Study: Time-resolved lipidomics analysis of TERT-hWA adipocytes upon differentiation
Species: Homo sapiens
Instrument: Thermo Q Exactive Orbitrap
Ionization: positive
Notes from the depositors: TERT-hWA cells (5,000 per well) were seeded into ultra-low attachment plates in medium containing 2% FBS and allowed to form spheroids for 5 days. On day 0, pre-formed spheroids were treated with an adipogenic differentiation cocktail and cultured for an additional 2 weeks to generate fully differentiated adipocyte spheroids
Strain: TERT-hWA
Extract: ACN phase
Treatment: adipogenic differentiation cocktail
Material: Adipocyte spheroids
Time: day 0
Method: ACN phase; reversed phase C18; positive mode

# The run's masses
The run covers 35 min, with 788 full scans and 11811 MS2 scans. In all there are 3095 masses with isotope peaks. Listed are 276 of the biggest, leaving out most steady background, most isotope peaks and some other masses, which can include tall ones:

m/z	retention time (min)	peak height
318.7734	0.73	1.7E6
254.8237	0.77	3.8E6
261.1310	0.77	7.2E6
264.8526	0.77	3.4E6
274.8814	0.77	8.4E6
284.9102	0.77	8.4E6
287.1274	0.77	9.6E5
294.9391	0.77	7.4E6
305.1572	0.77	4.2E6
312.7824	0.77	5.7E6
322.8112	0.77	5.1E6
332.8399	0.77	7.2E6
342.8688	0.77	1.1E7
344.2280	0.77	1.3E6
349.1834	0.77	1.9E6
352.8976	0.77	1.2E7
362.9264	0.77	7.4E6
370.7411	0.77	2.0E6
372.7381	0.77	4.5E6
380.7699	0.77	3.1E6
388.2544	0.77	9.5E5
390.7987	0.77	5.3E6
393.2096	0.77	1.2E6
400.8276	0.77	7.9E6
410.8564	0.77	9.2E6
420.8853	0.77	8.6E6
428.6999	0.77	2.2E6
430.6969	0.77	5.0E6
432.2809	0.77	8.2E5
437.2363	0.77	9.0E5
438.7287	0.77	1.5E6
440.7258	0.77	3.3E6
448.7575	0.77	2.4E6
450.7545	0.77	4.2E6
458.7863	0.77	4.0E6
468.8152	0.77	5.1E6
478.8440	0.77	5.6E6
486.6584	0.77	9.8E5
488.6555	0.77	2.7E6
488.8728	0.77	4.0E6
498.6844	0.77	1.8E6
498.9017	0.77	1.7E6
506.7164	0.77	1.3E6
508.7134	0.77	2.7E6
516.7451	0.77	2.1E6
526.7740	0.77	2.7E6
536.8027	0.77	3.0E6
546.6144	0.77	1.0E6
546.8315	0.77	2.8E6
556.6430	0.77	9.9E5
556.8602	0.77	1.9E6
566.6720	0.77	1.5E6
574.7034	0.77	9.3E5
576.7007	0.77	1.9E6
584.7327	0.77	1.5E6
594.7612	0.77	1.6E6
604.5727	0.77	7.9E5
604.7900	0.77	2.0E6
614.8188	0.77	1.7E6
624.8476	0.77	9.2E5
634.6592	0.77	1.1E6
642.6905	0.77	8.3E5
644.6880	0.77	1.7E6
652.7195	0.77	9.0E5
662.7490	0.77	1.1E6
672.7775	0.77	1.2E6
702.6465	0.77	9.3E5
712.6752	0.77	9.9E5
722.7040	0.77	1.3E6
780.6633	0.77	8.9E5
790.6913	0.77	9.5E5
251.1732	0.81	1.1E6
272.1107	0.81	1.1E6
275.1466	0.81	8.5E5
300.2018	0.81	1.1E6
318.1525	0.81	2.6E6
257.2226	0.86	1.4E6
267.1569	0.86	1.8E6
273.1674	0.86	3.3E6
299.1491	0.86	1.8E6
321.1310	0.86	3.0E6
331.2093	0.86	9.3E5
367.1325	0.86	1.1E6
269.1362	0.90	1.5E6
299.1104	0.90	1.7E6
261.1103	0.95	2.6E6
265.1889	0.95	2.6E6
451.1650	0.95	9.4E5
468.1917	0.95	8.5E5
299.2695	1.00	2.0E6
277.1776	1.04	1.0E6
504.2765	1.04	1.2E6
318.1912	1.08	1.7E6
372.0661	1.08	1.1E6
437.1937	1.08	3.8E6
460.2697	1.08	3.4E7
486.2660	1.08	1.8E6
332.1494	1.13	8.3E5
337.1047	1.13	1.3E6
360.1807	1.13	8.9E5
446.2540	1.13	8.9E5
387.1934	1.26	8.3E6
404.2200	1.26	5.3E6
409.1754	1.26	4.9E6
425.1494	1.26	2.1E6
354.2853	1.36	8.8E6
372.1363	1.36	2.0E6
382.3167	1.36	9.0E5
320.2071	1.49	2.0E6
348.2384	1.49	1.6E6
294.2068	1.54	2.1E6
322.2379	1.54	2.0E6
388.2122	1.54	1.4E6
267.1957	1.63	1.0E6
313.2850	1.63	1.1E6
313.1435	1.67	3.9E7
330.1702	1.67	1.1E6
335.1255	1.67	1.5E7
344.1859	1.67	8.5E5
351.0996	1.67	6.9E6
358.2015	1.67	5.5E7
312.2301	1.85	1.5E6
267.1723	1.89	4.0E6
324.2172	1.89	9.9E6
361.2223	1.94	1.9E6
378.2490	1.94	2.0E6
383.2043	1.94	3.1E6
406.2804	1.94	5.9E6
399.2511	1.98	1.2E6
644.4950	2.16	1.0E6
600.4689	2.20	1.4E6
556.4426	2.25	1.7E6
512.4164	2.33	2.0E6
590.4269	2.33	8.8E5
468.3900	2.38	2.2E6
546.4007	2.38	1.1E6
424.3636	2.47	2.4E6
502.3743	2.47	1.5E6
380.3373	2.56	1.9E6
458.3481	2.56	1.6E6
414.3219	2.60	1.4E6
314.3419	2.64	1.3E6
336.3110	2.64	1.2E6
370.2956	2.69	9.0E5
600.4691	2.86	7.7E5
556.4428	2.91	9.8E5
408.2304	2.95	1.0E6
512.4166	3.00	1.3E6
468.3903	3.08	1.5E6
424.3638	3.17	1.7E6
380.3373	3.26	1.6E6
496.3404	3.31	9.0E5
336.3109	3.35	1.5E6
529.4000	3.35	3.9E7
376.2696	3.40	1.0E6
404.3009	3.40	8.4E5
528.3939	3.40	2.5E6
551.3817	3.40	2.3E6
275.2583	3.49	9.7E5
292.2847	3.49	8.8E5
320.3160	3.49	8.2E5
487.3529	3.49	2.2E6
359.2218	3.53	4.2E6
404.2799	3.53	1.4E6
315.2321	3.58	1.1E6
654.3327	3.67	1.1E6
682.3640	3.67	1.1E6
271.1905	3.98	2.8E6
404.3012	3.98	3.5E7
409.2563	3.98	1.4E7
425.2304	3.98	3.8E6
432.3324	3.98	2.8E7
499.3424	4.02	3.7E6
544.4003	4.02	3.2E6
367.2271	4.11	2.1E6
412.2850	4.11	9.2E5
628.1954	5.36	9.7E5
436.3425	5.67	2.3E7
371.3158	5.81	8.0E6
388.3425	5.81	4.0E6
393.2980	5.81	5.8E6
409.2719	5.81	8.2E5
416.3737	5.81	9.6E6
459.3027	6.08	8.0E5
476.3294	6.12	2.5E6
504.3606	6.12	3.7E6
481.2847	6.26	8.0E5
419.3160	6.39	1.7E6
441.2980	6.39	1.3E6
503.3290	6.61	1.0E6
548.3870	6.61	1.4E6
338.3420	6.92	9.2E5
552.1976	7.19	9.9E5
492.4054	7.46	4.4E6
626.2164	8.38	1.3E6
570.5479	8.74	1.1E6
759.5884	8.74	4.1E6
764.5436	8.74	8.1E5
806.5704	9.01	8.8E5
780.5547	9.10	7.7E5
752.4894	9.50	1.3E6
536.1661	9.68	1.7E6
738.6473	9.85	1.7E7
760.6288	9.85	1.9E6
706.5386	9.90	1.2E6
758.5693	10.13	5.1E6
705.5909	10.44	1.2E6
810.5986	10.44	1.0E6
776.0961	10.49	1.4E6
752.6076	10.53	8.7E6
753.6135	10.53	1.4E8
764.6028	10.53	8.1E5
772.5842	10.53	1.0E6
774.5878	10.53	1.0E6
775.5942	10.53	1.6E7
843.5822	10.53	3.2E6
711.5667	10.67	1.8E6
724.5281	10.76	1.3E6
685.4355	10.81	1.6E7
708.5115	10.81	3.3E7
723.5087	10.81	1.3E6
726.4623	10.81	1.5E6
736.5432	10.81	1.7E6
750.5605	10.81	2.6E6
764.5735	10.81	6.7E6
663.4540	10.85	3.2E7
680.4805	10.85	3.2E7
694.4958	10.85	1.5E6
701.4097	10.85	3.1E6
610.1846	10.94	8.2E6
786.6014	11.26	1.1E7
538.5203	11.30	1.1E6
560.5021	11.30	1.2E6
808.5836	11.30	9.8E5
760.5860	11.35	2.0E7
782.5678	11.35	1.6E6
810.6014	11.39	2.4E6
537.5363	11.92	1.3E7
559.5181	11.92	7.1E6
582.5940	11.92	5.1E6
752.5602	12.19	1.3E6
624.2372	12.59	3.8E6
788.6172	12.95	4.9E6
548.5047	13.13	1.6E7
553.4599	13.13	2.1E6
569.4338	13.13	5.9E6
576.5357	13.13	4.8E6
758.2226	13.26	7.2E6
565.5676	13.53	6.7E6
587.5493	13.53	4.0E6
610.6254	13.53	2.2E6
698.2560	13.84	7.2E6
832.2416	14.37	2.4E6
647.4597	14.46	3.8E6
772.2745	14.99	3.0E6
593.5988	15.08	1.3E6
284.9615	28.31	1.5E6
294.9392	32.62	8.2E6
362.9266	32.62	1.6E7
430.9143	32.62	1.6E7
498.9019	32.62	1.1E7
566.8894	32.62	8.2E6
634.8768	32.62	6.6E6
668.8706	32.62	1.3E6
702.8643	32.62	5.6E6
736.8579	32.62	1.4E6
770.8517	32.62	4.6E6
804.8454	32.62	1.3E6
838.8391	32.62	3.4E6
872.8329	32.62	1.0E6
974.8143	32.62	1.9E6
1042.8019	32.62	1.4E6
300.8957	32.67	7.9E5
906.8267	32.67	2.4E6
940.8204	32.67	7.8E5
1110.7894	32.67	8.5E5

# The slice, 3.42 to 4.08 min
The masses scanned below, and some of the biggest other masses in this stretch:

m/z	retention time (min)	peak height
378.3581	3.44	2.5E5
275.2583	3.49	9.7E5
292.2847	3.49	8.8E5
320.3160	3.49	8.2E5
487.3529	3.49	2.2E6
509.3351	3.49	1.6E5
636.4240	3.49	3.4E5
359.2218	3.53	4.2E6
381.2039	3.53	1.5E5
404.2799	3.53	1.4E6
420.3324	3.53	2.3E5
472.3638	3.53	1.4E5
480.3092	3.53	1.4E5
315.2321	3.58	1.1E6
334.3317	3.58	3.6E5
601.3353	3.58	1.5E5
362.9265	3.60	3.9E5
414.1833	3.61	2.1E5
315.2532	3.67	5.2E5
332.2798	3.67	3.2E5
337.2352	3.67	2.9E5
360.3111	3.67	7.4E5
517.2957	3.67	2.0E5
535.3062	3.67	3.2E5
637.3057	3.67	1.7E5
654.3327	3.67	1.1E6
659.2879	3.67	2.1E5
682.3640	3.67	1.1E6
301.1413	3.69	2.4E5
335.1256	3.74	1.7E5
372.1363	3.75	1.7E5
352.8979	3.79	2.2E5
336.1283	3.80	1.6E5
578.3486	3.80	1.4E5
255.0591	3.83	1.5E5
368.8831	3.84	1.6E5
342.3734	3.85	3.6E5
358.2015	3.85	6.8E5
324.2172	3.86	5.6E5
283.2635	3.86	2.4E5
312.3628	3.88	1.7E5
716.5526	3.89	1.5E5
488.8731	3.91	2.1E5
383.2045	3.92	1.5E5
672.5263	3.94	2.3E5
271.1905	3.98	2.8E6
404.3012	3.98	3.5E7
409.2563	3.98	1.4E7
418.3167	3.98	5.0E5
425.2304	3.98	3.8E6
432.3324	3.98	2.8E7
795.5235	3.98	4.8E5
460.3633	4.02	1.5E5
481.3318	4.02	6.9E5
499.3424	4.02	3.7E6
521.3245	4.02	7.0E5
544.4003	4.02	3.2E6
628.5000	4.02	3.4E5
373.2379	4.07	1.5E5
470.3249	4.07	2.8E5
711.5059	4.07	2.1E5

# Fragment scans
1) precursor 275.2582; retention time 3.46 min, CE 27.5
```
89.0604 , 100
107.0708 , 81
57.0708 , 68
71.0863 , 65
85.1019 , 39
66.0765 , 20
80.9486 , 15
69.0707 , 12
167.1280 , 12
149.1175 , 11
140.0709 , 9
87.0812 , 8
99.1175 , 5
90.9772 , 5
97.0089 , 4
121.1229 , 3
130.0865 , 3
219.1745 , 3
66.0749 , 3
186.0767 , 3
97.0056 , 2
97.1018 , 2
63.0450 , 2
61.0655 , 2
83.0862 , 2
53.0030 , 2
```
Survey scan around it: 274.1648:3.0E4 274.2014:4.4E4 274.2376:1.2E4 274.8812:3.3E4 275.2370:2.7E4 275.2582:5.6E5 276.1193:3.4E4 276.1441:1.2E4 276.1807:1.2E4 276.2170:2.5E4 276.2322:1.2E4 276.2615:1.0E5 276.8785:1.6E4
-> Likely 2-(2-dodecoxyethoxy)ethanol, CCCCCCCCCCCCOCCOCCO or a close isomer (C16H34O3, [M+H]+). (p = 0.75) Class: Organooxygen compounds.

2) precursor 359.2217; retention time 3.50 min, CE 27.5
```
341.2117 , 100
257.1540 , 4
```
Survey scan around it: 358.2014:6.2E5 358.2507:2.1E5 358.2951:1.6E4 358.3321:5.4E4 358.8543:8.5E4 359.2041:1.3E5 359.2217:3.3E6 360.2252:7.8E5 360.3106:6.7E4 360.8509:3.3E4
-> Assigned product ions: 341.2117 C22H29O3+, 257.1540 C17H21O2+. Ion C22H31O4+, likely [M+H]+ of C22H30O4; structure open. (p = 1.00).
Candidates for C22H30O4 [M+H]+, with the chance of each: delta(9)-Tetrahydrocannabinolic acid, CCCCCc1cc2c(c(O)c1C(=O)O)C1C=C(C)CCC1C(C)(C)O2 (0.44); CCCCCc1cc2c(c(O)c1C(=O)O)C1C3C(CCC3(C)O2)C1(C)C (0.12); CCCCCc1cc2c3c(c1C(=O)O)OC1(C)CCC(C3C1)C(C)(C)O2 (0.08); Thca-b, CCCCCc1cc(O)c2c(c1C(=O)O)OC(C)(C)C1CCC(C)=CC21 (0.06); CCCCc1cc2c(c(O)c1C(=O)O)C1(C)C=C(C)CCC1C(C)(C)O2 (0.06); not listed (0.24)

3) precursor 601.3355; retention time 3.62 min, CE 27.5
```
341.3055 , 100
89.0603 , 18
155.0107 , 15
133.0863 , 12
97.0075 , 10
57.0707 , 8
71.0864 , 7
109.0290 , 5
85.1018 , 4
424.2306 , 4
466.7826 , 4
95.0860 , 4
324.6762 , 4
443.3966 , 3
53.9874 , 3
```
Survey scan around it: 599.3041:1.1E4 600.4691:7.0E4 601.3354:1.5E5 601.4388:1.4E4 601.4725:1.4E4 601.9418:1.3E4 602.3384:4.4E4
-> Assigned product ions: 341.3055 C21H41O3+, 89.0603 C4H9O2+. Probably LPI 18:0, C27H53O12P, as [M+H]+. (p = 0.79)

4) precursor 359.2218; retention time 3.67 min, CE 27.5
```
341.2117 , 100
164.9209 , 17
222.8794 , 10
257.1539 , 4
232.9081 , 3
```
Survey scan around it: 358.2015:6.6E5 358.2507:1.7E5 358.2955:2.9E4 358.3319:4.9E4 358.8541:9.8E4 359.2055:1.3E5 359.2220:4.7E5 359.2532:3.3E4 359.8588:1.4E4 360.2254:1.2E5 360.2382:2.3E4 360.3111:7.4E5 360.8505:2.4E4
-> Fragments: 341.2117 C22H29O3+, 257.1539 C17H21O2+. Ion C22H31O4+, likely [M+H]+ of C22H30O4; structure open. (p = 0.98) Class: Benzopyrans.

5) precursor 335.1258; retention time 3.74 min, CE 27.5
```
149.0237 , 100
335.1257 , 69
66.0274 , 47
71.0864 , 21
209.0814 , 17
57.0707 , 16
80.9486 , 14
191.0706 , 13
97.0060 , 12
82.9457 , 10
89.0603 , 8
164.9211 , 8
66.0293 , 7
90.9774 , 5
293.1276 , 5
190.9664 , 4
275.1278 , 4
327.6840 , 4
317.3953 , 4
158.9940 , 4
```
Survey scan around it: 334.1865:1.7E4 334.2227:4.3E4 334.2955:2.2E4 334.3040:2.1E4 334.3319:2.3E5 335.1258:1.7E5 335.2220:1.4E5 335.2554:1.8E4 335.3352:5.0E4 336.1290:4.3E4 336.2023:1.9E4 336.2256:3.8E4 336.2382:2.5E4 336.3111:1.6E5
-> Likely Benzyl butyl phthalate, CCCCOC(=O)c1ccccc1C(=O)OCc1ccccc1 or a close isomer (C19H20O4, [M+Na]+). (p = 0.77) Class: Benzene and substituted derivatives. Another ion of the same compound would help confirm this. The spectrum may be mixed.

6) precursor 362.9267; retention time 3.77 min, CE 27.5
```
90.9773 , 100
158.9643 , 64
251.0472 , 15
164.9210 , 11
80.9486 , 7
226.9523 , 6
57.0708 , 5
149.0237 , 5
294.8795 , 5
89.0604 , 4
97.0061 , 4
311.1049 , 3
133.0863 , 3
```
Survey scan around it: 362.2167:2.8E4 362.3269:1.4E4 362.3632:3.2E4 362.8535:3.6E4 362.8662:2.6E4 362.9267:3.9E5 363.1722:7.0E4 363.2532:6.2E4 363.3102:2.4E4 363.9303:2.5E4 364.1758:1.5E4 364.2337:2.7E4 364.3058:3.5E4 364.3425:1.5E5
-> Likely salt cluster ion. (p = 0.94)

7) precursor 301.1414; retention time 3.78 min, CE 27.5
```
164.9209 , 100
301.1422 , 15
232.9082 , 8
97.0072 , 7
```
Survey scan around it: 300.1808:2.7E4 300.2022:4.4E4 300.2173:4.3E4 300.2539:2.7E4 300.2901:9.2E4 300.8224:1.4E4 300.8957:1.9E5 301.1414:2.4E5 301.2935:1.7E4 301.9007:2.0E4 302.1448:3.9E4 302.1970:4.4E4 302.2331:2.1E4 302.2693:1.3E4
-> The ion is C16H22NaO4+. Another ion of the same compound would help confirm this. Much of the strong signal is not assigned to this ion. The spectrum may be mixed.

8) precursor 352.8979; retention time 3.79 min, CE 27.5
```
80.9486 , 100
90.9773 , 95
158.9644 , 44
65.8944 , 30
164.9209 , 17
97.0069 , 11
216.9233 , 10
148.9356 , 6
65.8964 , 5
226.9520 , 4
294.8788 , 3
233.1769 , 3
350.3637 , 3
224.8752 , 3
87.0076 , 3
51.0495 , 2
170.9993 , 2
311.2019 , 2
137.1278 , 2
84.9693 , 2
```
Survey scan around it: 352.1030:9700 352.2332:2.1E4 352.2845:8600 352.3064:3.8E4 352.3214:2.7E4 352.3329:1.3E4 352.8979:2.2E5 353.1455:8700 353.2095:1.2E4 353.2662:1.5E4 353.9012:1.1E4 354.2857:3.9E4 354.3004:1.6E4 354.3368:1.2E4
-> Likely inorganic or metal-containing ion. (p = 0.80)

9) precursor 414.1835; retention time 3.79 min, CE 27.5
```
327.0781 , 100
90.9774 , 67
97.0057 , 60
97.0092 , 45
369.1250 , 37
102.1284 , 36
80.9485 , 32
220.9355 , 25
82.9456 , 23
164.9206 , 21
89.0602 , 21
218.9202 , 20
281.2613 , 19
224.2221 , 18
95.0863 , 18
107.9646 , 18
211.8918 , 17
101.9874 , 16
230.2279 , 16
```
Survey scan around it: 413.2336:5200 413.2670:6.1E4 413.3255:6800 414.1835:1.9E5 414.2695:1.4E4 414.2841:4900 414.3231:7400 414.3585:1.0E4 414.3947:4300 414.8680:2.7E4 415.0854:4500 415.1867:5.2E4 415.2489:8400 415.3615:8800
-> Precursor loses C2H7N to 369.1250. Low-mass fragments fit 102.1284 C6H16N+, 89.0602 C4H9O2+.

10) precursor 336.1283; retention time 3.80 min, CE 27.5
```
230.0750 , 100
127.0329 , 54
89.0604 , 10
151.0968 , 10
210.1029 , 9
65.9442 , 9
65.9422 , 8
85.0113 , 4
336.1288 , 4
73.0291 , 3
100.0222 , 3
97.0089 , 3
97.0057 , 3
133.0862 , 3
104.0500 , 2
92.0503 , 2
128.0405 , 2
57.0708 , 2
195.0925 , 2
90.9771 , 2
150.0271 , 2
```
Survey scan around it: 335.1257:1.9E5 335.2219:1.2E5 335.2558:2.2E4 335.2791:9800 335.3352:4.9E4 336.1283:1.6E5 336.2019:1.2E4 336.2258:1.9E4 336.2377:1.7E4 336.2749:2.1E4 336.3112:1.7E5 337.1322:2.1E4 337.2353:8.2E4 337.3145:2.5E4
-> Assigned product ions: 230.0750 C12H12N3S+, 210.1029 C13H12N3+, 127.0329 C5H7N2S+, 85.0113 C4H5S+. Ion formula probably C18H18N5S+. (p = 0.69) The spectrum may be mixed.
Candidates for C18H17N5S [M+H]+, with the chance of each: Cc1nc(N=NC(=NNc2ccccc2)c2ccccc2)sc1C (0.21); 2-(3,5-diphenyl-1H-tetrazol-2-yl)-4,5-dimethyl-1,3-thiazole, Cc1nc(N2NC(c3ccccc3)=NN2c2ccccc2)sc1C (0.17); not listed (0.62)

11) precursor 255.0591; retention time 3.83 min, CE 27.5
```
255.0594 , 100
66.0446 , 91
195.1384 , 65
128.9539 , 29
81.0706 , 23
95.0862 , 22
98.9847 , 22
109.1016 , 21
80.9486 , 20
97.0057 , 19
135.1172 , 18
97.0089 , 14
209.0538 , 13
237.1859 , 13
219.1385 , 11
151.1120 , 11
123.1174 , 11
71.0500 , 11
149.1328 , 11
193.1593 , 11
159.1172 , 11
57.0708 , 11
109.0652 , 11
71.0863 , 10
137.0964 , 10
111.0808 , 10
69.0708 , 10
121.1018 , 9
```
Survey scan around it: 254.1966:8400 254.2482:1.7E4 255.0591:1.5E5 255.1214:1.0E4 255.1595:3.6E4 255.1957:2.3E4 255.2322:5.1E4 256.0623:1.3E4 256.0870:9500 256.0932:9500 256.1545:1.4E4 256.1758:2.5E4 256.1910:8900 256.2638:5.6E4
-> Precursor loses CH2O2 to 209.0538.

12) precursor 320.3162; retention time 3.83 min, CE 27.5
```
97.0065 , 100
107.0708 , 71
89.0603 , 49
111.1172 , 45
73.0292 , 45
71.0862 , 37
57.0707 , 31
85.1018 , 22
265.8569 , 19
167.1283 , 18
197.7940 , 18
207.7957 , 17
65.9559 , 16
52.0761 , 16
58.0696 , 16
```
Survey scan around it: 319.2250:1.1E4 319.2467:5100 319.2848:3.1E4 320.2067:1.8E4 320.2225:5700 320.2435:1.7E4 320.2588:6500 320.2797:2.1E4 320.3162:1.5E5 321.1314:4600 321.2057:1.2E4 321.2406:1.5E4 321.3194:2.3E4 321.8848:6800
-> Ion C18H42NO3+, likely [M+NH4]+ of C18H38O3; structure open. (p = 0.86).
Candidates for C18H38O3 [M+NH4]+, with the chance of each: 2-(2-tetradecoxyethoxy)ethanol, CCCCCCCCCCCCCCOCCOCCO (0.48); CC(C)CCCCCCCCCCCOCCOCCO (in silico) (0.04); not listed (0.48)

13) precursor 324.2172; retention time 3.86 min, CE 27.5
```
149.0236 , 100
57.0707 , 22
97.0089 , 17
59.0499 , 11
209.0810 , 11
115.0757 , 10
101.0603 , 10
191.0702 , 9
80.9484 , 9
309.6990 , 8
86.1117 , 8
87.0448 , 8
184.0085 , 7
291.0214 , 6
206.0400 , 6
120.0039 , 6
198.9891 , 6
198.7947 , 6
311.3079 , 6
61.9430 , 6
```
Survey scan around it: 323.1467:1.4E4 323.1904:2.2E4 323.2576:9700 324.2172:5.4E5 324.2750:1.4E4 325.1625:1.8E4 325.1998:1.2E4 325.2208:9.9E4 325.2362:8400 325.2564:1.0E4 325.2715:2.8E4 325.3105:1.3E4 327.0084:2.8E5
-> Ion C18H30NO4+, likely [M+NH4]+ of C18H26O4; structure open. (p = 0.88) Class: Benzene and substituted derivatives. A better scan would help confirm this.

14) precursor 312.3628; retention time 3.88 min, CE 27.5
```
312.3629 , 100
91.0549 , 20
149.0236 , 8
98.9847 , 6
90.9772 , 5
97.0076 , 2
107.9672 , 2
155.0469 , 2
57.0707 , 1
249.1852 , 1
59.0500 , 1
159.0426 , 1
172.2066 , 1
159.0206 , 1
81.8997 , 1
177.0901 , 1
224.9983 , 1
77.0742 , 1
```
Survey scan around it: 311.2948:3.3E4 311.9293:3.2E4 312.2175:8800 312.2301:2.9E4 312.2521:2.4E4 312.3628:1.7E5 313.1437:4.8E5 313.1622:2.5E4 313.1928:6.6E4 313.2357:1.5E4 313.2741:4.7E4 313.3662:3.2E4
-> Low-mass fragments fit 172.2066 C11H26N+, 91.0549 C7H7+.

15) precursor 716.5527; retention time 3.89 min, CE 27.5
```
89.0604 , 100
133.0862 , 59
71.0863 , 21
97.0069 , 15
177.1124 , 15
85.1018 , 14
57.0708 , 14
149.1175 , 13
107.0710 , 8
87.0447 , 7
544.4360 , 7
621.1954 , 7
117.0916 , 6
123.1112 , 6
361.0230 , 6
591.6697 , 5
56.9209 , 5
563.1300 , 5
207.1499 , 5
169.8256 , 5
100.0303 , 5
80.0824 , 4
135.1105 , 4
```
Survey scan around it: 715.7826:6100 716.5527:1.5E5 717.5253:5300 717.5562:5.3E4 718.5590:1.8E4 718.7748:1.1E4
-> Assigned product ions: 177.1124 C8H17O4+, 133.0862 C6H13O3+, 89.0604 C4H9O2+, 85.1018 C6H13+, 71.0863 C5H11+, 57.0708 C4H9+. [M+NH4]+ of C36H74O12; a weak lead is CCCCCCCCCCCCCCOCCOCCOCCOCCOCCOCCOCCOCCOCCOCCOCCO or something close to it. (p = 0.54) Class: Organooxygen compounds.

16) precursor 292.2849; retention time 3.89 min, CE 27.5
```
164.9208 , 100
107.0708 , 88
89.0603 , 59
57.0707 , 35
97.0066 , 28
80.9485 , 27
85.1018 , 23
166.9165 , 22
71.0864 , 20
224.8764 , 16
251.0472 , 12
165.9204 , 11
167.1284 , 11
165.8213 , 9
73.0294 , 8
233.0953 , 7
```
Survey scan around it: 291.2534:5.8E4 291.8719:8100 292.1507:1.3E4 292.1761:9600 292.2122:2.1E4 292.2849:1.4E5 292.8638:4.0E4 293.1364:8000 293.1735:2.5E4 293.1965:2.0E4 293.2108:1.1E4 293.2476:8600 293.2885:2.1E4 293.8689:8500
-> This mass peaks at the same time as that of scan 1, and together they fit one molecule, C16H34O3, as [M+H]+ there and [M+NH4]+ here. The ion is then C16H38NO3+.

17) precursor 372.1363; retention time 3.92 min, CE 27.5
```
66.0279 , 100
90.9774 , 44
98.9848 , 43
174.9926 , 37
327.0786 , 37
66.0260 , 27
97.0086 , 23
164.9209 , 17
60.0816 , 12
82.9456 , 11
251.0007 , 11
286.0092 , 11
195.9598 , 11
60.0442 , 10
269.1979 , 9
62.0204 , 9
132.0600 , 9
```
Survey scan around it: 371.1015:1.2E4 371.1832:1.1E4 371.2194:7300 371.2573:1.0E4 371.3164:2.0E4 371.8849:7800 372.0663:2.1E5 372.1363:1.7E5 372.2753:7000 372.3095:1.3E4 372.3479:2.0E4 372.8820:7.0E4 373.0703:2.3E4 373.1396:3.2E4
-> Precursor loses C2H7N to 327.0786. Low-mass fragments fit 60.0442 C2H6NO+. The spectrum may be mixed.

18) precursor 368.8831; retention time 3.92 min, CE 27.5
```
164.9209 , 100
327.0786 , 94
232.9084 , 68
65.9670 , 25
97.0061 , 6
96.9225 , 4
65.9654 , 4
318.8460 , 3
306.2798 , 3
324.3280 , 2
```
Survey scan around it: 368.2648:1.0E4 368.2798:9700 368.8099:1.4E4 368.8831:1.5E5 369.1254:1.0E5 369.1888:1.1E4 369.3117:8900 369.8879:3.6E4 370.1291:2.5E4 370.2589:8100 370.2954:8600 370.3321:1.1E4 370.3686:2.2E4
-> Likely inorganic or metal-containing ion. (p = 0.80) The spectrum may be mixed.

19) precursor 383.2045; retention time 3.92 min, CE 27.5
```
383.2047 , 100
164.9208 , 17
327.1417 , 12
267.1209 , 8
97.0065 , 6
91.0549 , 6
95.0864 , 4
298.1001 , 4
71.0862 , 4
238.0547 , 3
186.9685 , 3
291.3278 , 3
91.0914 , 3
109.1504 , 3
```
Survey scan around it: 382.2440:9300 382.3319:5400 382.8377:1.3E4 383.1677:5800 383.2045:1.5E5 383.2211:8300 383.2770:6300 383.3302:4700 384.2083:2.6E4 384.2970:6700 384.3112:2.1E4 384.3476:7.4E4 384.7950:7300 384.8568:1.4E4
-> Precursor loses C4H8 to 327.1417. Fragment formulas: 327.1417 C14H24NaO7+, 267.1209 C12H20NaO5+, 95.0864 C7H11+, 91.0549 C7H7+, 71.0862 C5H11+. Ion formula probably C18H32NaO7+.

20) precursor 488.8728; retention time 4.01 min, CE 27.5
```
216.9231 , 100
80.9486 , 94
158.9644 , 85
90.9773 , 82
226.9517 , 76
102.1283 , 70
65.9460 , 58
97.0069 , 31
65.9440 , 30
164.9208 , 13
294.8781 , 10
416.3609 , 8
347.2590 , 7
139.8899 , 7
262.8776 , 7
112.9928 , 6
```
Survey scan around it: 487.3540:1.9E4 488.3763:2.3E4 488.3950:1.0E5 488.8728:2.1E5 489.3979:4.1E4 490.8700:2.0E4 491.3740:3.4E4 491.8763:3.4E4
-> Likely inorganic or metal-containing ion. (p = 0.80)

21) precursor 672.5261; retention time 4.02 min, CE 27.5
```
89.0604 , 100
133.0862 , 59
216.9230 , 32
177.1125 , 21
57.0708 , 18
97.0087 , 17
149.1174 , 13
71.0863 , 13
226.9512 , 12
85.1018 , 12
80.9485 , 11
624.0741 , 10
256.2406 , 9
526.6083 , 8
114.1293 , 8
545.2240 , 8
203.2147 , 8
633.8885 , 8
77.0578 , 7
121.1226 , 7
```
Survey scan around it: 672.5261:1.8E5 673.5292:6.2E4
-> Assigned product ions: 177.1125 C8H17O4+, 133.0862 C6H13O3+, 89.0604 C4H9O2+. [M+NH4]+ of C34H70O11; a weak lead is CCCCCCCCCCCCCCOCCOCCOCCOCCOCCOCCOCCOCCOCCOCCO or something close to it. (p = 0.60) Class: Organooxygen compounds.

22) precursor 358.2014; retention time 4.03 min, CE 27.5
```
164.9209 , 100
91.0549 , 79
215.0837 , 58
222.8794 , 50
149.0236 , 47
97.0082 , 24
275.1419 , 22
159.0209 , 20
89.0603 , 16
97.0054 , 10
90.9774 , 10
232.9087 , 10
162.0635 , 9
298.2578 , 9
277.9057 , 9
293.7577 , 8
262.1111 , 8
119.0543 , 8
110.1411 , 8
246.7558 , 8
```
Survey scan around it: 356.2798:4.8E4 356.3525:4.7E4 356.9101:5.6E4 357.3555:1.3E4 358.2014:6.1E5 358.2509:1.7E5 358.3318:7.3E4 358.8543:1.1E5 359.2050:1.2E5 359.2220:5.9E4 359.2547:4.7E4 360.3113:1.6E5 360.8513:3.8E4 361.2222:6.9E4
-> Ion formula probably C21H28NO4+. A better scan would help confirm this. Much of the strong signal is not assigned to this ion.

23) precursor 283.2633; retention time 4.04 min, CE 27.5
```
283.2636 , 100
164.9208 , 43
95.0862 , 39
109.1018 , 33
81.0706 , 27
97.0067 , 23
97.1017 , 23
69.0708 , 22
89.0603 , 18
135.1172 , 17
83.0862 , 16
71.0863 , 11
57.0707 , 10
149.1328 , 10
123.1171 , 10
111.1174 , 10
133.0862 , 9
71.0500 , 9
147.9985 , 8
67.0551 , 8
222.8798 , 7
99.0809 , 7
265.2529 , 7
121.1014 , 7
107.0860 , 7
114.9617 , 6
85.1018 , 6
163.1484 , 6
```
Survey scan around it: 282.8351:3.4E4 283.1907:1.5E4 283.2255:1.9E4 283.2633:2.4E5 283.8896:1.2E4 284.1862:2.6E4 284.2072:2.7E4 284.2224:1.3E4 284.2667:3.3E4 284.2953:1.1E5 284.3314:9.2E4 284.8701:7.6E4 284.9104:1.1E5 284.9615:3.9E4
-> Precursor loses H2O to 265.2529. Ion C18H35O2+, likely [M+H]+ of C18H34O2; structure open. (p = 0.90)

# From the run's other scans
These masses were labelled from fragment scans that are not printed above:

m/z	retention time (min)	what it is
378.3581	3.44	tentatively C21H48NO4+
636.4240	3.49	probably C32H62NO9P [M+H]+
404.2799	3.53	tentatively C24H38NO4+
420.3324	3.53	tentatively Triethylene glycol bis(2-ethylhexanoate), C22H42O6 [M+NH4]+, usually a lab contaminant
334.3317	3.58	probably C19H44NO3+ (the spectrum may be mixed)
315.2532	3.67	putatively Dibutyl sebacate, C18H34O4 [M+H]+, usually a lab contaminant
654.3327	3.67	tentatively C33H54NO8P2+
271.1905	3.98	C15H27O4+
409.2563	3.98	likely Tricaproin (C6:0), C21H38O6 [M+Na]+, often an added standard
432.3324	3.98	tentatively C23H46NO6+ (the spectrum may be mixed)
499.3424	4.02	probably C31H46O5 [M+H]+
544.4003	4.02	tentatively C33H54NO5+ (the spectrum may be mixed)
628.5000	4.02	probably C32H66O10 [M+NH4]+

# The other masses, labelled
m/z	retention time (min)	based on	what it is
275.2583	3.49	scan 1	likely 2-(2-dodecoxyethoxy)ethanol or an isomer, C16H34O3 [M+H]+, usually a lab contaminant
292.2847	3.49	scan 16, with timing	probably [M+NH4]+ of the molecule that gives 275.2583 (likely 2-(2-dodecoxyethoxy)ethanol or an isomer), usually a lab contaminant
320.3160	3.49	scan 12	probably C18H38O3 [M+NH4]+
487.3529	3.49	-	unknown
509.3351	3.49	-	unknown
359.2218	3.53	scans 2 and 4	probably C22H30O4 [M+H]+
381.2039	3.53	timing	probably [M+Na]+ of the molecule that gives 359.2218 (C22H30O4)
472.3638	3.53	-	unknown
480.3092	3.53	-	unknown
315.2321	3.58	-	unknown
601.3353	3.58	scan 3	likely LPI 18:0, C27H53O12P [M+H]+
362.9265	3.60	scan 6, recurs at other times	probably a salt cluster ion (perhaps background, or a peak's tail)
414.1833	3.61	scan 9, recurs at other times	unknown (perhaps background, or a peak's tail)
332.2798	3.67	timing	probably [M+NH4]+ of the molecule that gives 315.2532 (putatively Dibutyl sebacate), usually a lab contaminant
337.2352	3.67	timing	probably [M+Na]+ of the molecule that gives 315.2532 (putatively Dibutyl sebacate), usually a lab contaminant
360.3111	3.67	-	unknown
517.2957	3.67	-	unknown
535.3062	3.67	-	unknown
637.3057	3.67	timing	probably [M+H]+ of the molecule that gives 654.3327 (tentatively C33H50O8P2)
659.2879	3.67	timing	probably [M+Na]+ of the molecule that gives 654.3327 (tentatively C33H50O8P2)
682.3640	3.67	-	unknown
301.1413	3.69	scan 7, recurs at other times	probably C16H22NaO4+ (the spectrum may be mixed) (perhaps background, or a peak's tail)
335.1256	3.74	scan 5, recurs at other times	likely Benzyl butyl phthalate or an isomer, C19H20O4 [M+Na]+ (the spectrum may be mixed), usually a lab contaminant (perhaps background, or a peak's tail)
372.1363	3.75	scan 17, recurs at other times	unknown (perhaps background, or a peak's tail)
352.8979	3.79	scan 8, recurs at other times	probably an inorganic or metal-containing ion (perhaps background, or a peak's tail)
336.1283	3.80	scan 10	tentatively C18H18N5S+ (the spectrum may be mixed)
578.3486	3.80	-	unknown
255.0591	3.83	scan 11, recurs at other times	unknown (perhaps background, or a peak's tail)
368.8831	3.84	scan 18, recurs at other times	probably an inorganic or metal-containing ion (perhaps background, or a peak's tail)
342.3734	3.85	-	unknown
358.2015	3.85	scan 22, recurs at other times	tentatively C21H28NO4+ (the spectrum may be mixed) (perhaps background, or a peak's tail)
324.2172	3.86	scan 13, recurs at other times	probably C18H26O4 [M+NH4]+ (perhaps background, or a peak's tail)
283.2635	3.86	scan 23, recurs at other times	probably C18H34O2 [M+H]+ (perhaps background, or a peak's tail)
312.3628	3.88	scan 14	unknown
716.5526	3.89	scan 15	tentatively CCCCCCCCCCCCCCOCCOCCOCCOCCOCCOCCOCCOCCOCCOCCOCCO or an isomer, C36H74O12 [M+NH4]+, usually a lab contaminant
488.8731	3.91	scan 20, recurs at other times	probably an inorganic or metal-containing ion (perhaps background, or a peak's tail)
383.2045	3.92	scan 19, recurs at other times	tentatively C18H32NaO7+ (perhaps background, or a peak's tail)
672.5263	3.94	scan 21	tentatively CCCCCCCCCCCCCCOCCOCCOCCOCCOCCOCCOCCOCCOCCOCCO or an isomer, C34H70O11 [M+NH4]+, usually a lab contaminant
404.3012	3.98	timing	probably [M+NH4]+ of the molecule that gives 409.2563 (likely Tricaproin (C6:0)), often an added standard
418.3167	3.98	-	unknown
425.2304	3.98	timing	probably [M+K]+ of the molecule that gives 409.2563 (likely Tricaproin (C6:0)), often an added standard
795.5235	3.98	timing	probably [2M+Na]+ of the molecule that gives 409.2563 (likely Tricaproin (C6:0)), often an added standard
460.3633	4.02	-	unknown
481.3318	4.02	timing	probably [M+H-H2O]+ of the molecule that gives 499.3424 (C31H46O5)
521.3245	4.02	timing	probably [M+Na]+ of the molecule that gives 499.3424 (C31H46O5)
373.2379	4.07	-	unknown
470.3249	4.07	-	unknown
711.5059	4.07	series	probably a PEG-type polymer or detergent, in a series with steps of C2H4O

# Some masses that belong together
- At 3.49 min, 2 masses probably come from one molecule, likely 2-(2-dodecoxyethoxy)ethanol or an isomer (C16H34O3), usually a lab contaminant: 275.2583 [M+H]+ and 292.2847 [M+NH4]+.
- At 3.53 min, 2 masses probably come from one molecule, C22H30O4: 359.2218 [M+H]+ and 381.2039 [M+Na]+.
- At 3.67 min, 3 masses probably come from one molecule, putatively Dibutyl sebacate (C18H34O4), usually a lab contaminant: 315.2532 [M+H]+, 337.2352 [M+Na]+ and 332.2798 [M+NH4]+.
- At 3.67 min, 3 masses probably come from one molecule, C33H50O8P2: 654.3327 [M+NH4]+, 637.3057 [M+H]+ and 659.2879 [M+Na]+.
- At 3.98 min, 4 masses probably come from one molecule, likely Tricaproin (C6:0) (C21H38O6), often an added standard: 409.2563 [M+Na]+, 404.3012 [M+NH4]+, 425.2304 [M+K]+ and 795.5235 [2M+Na]+.
- At 4.02 min, 3 masses probably come from one molecule, C31H46O5: 499.3424 [M+H]+, 521.3245 [M+Na]+ and 481.3318 [M+H-H2O]+.